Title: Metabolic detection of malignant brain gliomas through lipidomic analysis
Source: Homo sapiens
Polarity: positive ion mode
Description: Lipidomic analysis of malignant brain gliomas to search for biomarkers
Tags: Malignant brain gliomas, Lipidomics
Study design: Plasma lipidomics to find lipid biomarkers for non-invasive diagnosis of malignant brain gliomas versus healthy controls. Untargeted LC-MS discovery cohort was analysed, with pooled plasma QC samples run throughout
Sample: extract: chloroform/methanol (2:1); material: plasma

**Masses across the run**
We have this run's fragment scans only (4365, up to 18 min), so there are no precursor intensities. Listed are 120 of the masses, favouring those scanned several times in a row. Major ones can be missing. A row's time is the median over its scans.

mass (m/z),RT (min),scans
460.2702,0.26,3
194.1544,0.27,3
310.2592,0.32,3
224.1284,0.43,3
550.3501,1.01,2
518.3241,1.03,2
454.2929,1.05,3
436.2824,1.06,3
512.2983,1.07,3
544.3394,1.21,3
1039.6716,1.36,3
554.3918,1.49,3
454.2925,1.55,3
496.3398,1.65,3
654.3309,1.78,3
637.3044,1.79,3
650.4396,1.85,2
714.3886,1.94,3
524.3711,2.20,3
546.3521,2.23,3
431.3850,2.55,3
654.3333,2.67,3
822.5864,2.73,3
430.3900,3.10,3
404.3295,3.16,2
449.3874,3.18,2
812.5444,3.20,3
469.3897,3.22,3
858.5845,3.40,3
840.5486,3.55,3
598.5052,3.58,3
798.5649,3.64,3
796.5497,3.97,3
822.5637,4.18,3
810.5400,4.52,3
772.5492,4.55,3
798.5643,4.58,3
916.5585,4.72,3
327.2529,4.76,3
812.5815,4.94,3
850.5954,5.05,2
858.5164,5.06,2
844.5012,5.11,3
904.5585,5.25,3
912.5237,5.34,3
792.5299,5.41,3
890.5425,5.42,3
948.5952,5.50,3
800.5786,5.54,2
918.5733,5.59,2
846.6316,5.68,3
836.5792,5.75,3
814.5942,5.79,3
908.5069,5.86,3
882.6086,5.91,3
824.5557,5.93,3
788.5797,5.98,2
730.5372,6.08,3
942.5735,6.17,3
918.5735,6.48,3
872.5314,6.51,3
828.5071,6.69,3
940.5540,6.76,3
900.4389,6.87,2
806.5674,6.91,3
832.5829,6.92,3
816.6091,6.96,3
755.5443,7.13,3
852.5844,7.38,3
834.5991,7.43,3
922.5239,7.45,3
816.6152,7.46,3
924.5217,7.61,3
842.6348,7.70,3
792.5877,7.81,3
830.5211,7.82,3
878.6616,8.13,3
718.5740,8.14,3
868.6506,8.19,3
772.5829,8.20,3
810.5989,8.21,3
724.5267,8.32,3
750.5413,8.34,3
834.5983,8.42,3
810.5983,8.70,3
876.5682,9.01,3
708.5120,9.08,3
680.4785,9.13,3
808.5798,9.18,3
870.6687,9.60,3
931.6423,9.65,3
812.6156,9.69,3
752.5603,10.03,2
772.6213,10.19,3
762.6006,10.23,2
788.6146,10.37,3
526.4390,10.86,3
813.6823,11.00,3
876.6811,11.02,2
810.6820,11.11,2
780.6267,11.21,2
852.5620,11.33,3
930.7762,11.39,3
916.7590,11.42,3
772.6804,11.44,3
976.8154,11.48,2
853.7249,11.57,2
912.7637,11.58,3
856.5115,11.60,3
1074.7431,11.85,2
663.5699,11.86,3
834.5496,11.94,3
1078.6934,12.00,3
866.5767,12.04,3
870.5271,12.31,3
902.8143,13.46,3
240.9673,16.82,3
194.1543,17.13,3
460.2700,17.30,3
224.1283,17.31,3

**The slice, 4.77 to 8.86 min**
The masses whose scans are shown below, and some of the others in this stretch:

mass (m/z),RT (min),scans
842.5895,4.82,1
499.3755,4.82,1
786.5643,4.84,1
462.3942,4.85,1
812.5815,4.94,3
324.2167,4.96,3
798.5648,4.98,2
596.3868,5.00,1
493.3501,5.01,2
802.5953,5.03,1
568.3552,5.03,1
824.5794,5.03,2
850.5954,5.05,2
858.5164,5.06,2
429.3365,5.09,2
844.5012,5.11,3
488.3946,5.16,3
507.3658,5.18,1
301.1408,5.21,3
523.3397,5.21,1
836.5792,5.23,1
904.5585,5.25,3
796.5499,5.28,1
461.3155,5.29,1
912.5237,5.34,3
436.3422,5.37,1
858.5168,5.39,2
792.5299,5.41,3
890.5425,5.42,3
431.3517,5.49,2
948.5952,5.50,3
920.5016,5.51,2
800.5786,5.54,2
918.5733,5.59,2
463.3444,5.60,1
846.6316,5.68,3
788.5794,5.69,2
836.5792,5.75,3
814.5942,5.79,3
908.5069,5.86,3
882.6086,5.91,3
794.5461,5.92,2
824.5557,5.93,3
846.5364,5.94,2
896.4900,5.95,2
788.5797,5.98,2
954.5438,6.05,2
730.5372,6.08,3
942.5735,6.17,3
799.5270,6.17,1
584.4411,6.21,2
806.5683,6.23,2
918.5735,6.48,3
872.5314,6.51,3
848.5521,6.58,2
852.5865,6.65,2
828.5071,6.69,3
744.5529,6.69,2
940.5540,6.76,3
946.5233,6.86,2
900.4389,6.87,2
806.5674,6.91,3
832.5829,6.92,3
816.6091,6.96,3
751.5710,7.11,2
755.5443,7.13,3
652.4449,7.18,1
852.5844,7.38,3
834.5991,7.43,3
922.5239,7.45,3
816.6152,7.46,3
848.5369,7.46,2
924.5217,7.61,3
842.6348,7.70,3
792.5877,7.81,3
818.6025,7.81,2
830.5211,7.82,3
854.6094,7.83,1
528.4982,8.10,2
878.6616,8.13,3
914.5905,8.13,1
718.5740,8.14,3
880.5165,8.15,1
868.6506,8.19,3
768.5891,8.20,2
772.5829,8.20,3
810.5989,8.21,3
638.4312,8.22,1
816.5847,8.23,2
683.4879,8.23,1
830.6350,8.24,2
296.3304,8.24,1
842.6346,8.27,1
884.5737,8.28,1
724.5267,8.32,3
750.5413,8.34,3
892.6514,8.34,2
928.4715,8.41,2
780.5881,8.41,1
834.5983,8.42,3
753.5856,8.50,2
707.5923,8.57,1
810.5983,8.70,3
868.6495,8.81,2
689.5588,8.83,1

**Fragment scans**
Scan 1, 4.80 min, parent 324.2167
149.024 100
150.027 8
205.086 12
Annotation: [M+NH4]+ of C18H26O4; a weak lead is 2-O-(3-methylbutyl) 1-O-pentyl benzene-1,2-dicarboxylate, CCCCCOC(=O)c1ccccc1C(=O)OCCC(C)C or something close to it. Estimated probability 0.51. Class: Benzene and substituted derivatives.
Peak assignments: 149.024: C8H5O3+

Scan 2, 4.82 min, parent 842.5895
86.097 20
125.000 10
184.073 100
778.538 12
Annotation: Tentatively the lipid PC 38:4;O2 (C46H84NO10P, [M+H]+). Estimated probability 0.67.
Peak assignments: 86.097: C5H12N+; 125.000: C2H6O4P+; 778.538: C44H77NO8P+

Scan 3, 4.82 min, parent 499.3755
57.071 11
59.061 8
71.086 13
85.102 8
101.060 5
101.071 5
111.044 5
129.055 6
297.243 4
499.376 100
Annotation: Small ions: 101.071 C4H9N2O+, 85.102 C6H13+, 71.086 C5H11+, 59.061 C2H7N2+, 57.071 C4H9+. Formula candidates: C27H51N2O6+ 0.18. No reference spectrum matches.

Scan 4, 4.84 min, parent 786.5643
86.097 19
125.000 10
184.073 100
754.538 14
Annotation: Ion formula probably C43H81NO9P+.
Peak assignments: 86.097: C5H12N+; 125.000: C2H6O4P+; 754.538: C42H77NO8P+ loss of CH4O

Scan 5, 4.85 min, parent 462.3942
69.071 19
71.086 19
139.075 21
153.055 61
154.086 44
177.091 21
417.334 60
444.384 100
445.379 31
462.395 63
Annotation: Ion formula probably C29H52NO3+. Estimated probability 0.78.
Peak assignments: 69.071: C5H9+; 71.086: C5H11+; 139.075: C8H11O2+; 153.055: C8H9O3+; 154.086: C8H12NO2+; 177.091: C11H13O2+; 444.384: C29H50NO2+ loss of H2O; 462.395: precursor

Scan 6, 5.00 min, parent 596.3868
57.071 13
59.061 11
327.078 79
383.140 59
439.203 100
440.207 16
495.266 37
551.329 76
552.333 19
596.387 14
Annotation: Losses from the precursor: C2H7N to 551.329. Small ions: 59.061 C2H7N2+, 57.071 C4H9+. Formula: undetermined. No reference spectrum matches.

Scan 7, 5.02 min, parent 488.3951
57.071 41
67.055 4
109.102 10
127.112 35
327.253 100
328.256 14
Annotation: Ion formula probably C27H54NO6+.
Peak assignments: 57.071: C4H9+; 67.055: C5H7+; 109.102: C8H13+; 127.112: C8H15O+; 327.253: C19H35O4+

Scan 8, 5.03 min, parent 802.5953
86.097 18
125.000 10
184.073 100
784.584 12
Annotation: [M+H]+ of PC 36:2;O, C44H84NO9P. Estimated probability 0.93.
Peak assignments: 86.097: C5H12N+; 125.000: C2H6O4P+; 784.584: C44H83NO8P+ loss of H2O

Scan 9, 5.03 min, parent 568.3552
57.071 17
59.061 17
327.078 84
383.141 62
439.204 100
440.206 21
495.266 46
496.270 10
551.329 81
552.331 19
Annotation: Likely formula C34H47O4P ([M+NH4]+, ion C34H51NO4P+). Estimated probability 0.89.
Peak assignments: 57.071: C4H9+; 327.078: C18H16O4P+; 383.141: C22H24O4P+; 439.204: C26H32O4P+; 495.266: C30H40O4P+ loss of C4H11N; 551.329: C34H48O4P+ loss of NH3
Chance of each structure for C34H47O4P [M+NH4]+: bis(2,4-ditert-butylphenyl) phenyl phosphate, CC(C)(C)c1ccc(OP(=O)(Oc2ccccc2)Oc2ccc(C(C)(C)C)cc2C(C)(C)C)c(C(C)(C)C)c1: 44%; CC(C)(C)c1ccc(OP(=O)(Oc2ccc(C(C)(C)C)cc2)Oc2ccc(C(C)(C)C)cc2C(C)(C)C)cc1 (in silico): 4%; other: 52%

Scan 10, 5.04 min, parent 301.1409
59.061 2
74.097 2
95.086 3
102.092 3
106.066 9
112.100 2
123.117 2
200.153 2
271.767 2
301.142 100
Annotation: Small ions: 123.117 C9H15+, 106.066 C7H8N+, 95.086 C7H11+, 74.097 C4H12N+, 59.061 C2H7N2+. Formula candidates: C14H17N6O2+ 0.17. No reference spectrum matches.

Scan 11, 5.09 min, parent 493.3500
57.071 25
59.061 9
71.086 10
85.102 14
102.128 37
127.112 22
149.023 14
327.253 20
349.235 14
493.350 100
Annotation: The ion is C27H50NaO6+. Estimated probability 0.99. Class: Glycerolipids.
Peak assignments: 57.071: C4H9+; 71.086: C5H11+; 85.102: C6H13+; 127.112: C8H15O+; 149.023: C8H5O3+; 349.235: C19H34NaO4+; 493.350: precursor

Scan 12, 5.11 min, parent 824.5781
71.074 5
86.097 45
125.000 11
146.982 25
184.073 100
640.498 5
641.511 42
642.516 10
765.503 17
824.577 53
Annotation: Elutes with scan 8, and the two masses fit one molecule, C44H84NO9P, as [M+H]+ there and [M+Na]+ here. From this scan alone: Probably PC 38:5;O, C46H82NO9P, as [M+H]+. This scan alone may not settle the call. Estimated probability 0.87.
Peak assignments: 86.097: C5H12N+; 125.000: C2H6O4P+; 824.577: precursor

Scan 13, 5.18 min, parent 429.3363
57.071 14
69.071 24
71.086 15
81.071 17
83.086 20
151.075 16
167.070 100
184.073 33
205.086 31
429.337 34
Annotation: Small ions: 83.086 C6H11+, 81.071 C6H9+, 71.086 C5H11+, 69.071 C5H9+, 57.071 C4H9+. Formula: undetermined. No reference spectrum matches.

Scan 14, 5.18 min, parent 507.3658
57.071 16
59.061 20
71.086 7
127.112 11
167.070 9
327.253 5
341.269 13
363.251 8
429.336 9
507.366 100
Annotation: The ion is C28H52NaO6+. Estimated probability 0.98. Class: Glycerolipids.
Peak assignments: 57.071: C4H9+; 71.086: C5H11+; 127.112: C8H15O+; 167.070: C9H11O3+; 363.251: C20H36NaO4+; 507.366: precursor

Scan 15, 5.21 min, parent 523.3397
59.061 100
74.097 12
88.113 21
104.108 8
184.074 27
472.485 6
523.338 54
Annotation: The ion is C28H52KO6+. Another ion of the same compound would help confirm this. Some main peaks are unassigned, so the spectrum may be mixed.

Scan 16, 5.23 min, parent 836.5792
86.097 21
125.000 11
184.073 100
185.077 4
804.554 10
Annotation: Ion formula probably C47H83NO9P+.
Peak assignments: 86.097: C5H12N+; 125.000: C2H6O4P+; 804.554: C46H79NO8P+ loss of CH4O

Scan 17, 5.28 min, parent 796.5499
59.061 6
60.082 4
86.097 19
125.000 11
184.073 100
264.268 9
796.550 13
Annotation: Likely formula C44H78NO9P ([M+H]+, ion C44H79NO9P+). Estimated probability 0.79. Class: Glycerophospholipids.
Peak assignments: 60.082: C3H10N+; 86.097: C5H12N+; 125.000: C2H6O4P+; 264.268: C18H34N+; 796.550: precursor

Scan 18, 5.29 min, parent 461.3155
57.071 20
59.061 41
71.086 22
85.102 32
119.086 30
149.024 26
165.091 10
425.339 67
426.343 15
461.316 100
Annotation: Losses from the precursor: HCl to 425.339. Small ions: 119.086 C9H11+, 85.102 C6H13+, 71.086 C5H11+, 59.061 C2H7N2+, 57.071 C4H9+. Formula: undetermined. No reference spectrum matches.

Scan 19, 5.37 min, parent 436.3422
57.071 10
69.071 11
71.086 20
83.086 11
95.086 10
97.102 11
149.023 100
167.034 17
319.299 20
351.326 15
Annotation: Likely formula C26H42O4 ([M+NH4]+, ion C26H46NO4+). Estimated probability 0.87.
Peak assignments: 57.071: C4H9+; 69.071: C5H9+; 71.086: C5H11+; 83.086: C6H11+; 95.086: C7H11+; 97.102: C7H13+; 149.023: C8H5O3+; 167.034: C8H7O4+; 319.299: C22H39O+; 351.326: C23H43O2+ loss of C3H3NO2

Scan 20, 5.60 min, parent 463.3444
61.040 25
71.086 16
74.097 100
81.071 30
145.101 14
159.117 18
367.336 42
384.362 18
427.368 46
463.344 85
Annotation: Losses from the precursor: HCl to 427.368. Small ions: 145.101 C11H13+, 81.071 C6H9+, 74.097 C4H12N+, 71.086 C5H11+. Formula: undetermined. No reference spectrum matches.

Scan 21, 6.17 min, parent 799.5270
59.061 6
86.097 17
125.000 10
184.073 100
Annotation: Small ions: 86.097 C5H12N+, 59.061 C2H7N2+. Formula: undetermined. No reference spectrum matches.

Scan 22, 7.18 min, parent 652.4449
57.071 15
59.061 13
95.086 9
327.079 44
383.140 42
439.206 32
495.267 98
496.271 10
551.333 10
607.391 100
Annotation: Losses from the precursor: C2H7N to 607.391. Small ions: 95.086 C7H11+, 59.061 C2H7N2+, 57.071 C4H9+. Formula: undetermined. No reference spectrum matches.

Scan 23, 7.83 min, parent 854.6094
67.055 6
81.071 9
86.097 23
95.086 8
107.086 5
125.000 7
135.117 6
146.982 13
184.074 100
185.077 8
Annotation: Small ions: 107.086 C8H11+, 95.086 C7H11+, 86.097 C5H12N+, 81.071 C6H9+, 67.055 C5H7+. Formula: undetermined. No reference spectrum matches.

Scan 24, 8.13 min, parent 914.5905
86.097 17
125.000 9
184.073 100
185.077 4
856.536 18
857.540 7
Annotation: Tentatively the lipid PC 44:10;O2 (C52H84NO10P, [M+H]+). Estimated probability 0.67.
Peak assignments: 86.097: C5H12N+; 125.000: C2H6O4P+

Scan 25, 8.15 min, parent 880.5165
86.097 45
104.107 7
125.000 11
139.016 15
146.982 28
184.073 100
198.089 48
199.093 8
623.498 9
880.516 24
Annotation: Small ions: 104.107 C5H14NO+, 86.097 C5H12N+. Formula: undetermined. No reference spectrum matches.

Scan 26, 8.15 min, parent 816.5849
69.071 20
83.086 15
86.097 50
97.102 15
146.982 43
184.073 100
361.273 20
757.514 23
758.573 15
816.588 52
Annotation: Ion formula probably C46H84NNaO7P+. Estimated probability 0.57. Class: Glycerophospholipids.
Peak assignments: 69.071: C5H9+; 83.086: C6H11+; 86.097: C5H12N+; 97.102: C7H13+; 146.982: C2H5NaO4P+; 757.514: C43H75NaO7P+ loss of C3H9N; 816.588: precursor

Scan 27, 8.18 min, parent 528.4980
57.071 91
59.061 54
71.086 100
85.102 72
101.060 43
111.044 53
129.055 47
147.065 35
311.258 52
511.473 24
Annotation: Likely formula C32H62O4 ([M+NH4]+, ion C32H66NO4+). Estimated probability 0.89. Class: Fatty Acyls.
Peak assignments: 57.071: C4H9+; 71.086: C5H11+; 85.102: C6H13+; 101.060: C5H9O2+; 111.044: C6H7O2+; 129.055: C6H9O3+; 147.065: C6H11O4+; 511.473: C32H63O4+ loss of NH3
Chance of each structure for C32H62O4 [M+NH4]+: bis(11-methyldodecyl) hexanedioate, CC(C)CCCCCCCCCCOC(=O)CCCCC(=O)OCCCCCCCCCCC(C)C: 16%; ditridecyl hexanedioate, CCCCCCCCCCCCCOC(=O)CCCCC(=O)OCCCCCCCCCCCCC: 12%; other: 72%

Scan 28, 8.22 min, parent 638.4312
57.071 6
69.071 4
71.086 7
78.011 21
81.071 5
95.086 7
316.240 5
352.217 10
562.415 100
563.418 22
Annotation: Small ions: 95.086 C7H11+, 81.071 C6H9+, 71.086 C5H11+, 57.071 C4H9+. Formula: undetermined. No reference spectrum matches.

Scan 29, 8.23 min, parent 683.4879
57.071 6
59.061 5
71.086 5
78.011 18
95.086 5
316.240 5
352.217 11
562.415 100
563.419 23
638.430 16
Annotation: Losses from the precursor: C2H7N to 638.430. Small ions: 95.086 C7H11+, 71.086 C5H11+, 59.061 C2H7N2+, 57.071 C4H9+. Formula: undetermined. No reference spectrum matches.

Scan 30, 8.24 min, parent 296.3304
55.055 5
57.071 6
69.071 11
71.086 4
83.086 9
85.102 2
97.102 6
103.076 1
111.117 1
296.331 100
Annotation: The ion is C20H42N+. Estimated probability 1.00.
Peak assignments: 55.055: C4H7+; 57.071: C4H9+; 69.071: C5H9+; 71.086: C5H11+; 83.086: C6H11+; 85.102: C6H13+; 97.102: C7H13+; 111.117: C8H15+; 296.331: precursor

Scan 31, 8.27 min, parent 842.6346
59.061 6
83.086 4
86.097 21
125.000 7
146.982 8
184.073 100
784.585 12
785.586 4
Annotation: Small ions: 86.097 C5H12N+, 59.061 C2H7N2+. Formula: undetermined. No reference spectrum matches.

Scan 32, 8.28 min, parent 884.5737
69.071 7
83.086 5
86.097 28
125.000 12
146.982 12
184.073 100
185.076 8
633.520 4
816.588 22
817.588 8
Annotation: Small ions: 86.097 C5H12N+, 83.086 C6H11+, 69.071 C5H9+. Formula: undetermined. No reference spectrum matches.

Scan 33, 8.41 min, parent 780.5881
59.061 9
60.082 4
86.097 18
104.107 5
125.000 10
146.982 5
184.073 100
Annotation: Likely formula C45H82NO7P ([M+H]+, ion C45H83NO7P+). Estimated probability 0.94. Class: Glycerophospholipids.
Peak assignments: 60.082: C3H10N+; 86.097: C5H12N+; 104.107: C5H14NO+; 125.000: C2H6O4P+

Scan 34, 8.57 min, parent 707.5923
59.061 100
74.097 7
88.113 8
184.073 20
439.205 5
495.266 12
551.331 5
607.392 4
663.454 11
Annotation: Ion formula probably C42H79N2O6+. Another ion of the same compound would help confirm this. Estimated probability 0.53.
Peak assignments: 59.061: C2H7N2+; 74.097: C4H12N+; 88.113: C5H14N+

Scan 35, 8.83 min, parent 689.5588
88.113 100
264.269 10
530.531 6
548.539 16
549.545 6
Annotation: Likely formula C38H77N2O6P ([M+H]+, ion C38H78N2O6P+). Estimated probability 0.96. Class: Organic phosphoric acids and derivatives.
Peak assignments: 88.113: C5H14N+; 264.269: C18H34N+; 530.531: C36H68NO+; 548.539: C36H70NO2+

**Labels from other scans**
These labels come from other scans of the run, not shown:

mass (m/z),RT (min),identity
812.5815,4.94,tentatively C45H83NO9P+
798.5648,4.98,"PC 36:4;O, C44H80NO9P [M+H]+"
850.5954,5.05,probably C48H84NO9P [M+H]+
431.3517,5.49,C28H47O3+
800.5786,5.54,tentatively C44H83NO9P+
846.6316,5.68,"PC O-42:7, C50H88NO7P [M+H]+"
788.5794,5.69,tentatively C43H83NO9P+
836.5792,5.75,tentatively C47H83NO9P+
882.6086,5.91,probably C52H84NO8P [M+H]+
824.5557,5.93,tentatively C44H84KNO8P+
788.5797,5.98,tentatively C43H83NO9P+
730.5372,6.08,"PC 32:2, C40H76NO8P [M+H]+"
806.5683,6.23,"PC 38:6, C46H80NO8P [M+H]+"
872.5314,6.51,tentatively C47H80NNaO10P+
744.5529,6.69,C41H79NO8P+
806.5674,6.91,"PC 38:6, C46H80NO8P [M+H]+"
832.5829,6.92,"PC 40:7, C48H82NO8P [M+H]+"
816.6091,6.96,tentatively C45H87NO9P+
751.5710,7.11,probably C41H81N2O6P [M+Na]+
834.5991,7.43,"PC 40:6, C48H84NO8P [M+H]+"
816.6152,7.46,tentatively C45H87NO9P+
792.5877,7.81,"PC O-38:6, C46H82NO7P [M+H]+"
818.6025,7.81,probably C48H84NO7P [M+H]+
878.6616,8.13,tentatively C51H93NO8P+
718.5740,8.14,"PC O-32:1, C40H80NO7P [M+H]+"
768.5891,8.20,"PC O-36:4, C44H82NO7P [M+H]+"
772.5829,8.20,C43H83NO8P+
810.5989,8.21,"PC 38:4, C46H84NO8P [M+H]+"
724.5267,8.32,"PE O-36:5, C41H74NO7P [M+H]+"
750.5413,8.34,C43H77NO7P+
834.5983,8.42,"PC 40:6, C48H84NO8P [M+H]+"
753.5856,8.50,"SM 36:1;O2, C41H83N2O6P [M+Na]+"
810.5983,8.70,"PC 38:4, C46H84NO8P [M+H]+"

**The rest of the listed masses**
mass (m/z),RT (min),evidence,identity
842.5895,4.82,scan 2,"tentatively PC 38:4;O2, C46H84NO10P [M+H]+"
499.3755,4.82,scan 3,unassigned
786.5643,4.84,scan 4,tentatively C43H81NO9P+
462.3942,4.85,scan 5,tentatively C29H52NO3+
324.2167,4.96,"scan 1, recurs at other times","tentatively 2-O-(3-methylbutyl) 1-O-pentyl benzene-1,2-dicarboxylate or an isomer, C18H26O4 [M+NH4]+, usually a lab contaminant (perhaps background, or a peak's tail)"
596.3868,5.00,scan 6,unassigned
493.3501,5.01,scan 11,C27H50NaO6+
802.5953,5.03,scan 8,"PC 36:2;O, C44H84NO9P [M+H]+"
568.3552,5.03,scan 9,probably C34H47O4P [M+NH4]+
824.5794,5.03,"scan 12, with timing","likely PC 38:5;O, C46H82NO9P [M+H]+, though it may just be [M+Na]+ of the molecule that gives 802.5953 (PC 36:2;O)"
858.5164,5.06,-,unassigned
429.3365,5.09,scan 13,unassigned
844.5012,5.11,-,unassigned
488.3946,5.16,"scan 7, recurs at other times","tentatively C27H54NO6+ (perhaps background, or a peak's tail)"
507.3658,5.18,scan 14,C28H52NaO6+
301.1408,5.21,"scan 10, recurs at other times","unassigned (perhaps background, or a peak's tail)"
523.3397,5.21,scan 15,probably C28H52KO6+ (the spectrum may be mixed)
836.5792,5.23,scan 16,tentatively C47H83NO9P+
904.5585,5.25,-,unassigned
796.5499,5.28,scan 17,probably C44H78NO9P [M+H]+
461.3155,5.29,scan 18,unassigned
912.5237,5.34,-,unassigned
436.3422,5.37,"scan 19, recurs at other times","probably C26H42O4 [M+NH4]+ (perhaps background, or a peak's tail)"
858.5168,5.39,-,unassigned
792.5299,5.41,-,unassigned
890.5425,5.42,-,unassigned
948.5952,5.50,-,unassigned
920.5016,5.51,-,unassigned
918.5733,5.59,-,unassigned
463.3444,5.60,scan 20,unassigned
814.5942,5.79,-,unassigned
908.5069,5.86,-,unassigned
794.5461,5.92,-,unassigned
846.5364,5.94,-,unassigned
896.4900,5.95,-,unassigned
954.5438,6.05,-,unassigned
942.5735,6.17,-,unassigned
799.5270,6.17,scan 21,unassigned
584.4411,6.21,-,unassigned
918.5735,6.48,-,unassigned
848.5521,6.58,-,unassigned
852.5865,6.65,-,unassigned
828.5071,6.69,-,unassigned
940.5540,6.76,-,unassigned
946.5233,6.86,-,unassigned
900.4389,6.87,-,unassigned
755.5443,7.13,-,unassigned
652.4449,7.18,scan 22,unassigned
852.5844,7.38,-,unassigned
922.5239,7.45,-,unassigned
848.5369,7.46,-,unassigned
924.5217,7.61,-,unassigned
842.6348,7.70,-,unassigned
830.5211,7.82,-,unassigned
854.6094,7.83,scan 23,unassigned
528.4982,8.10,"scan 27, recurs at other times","probably C32H62O4 [M+NH4]+ (perhaps background, or a peak's tail)"
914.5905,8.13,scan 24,"tentatively PC 44:10;O2, C52H84NO10P [M+H]+"
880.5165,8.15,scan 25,unassigned
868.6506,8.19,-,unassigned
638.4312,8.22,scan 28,unassigned
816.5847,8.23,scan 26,tentatively C46H84NNaO7P+
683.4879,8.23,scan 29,unassigned
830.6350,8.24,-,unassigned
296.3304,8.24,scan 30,C20H42N+
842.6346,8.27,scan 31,unassigned
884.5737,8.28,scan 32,unassigned
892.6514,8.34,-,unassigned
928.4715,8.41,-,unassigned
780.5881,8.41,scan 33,probably C45H82NO7P [M+H]+
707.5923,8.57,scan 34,tentatively C42H79N2O6+
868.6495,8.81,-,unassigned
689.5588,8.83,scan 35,probably C38H77N2O6P [M+H]+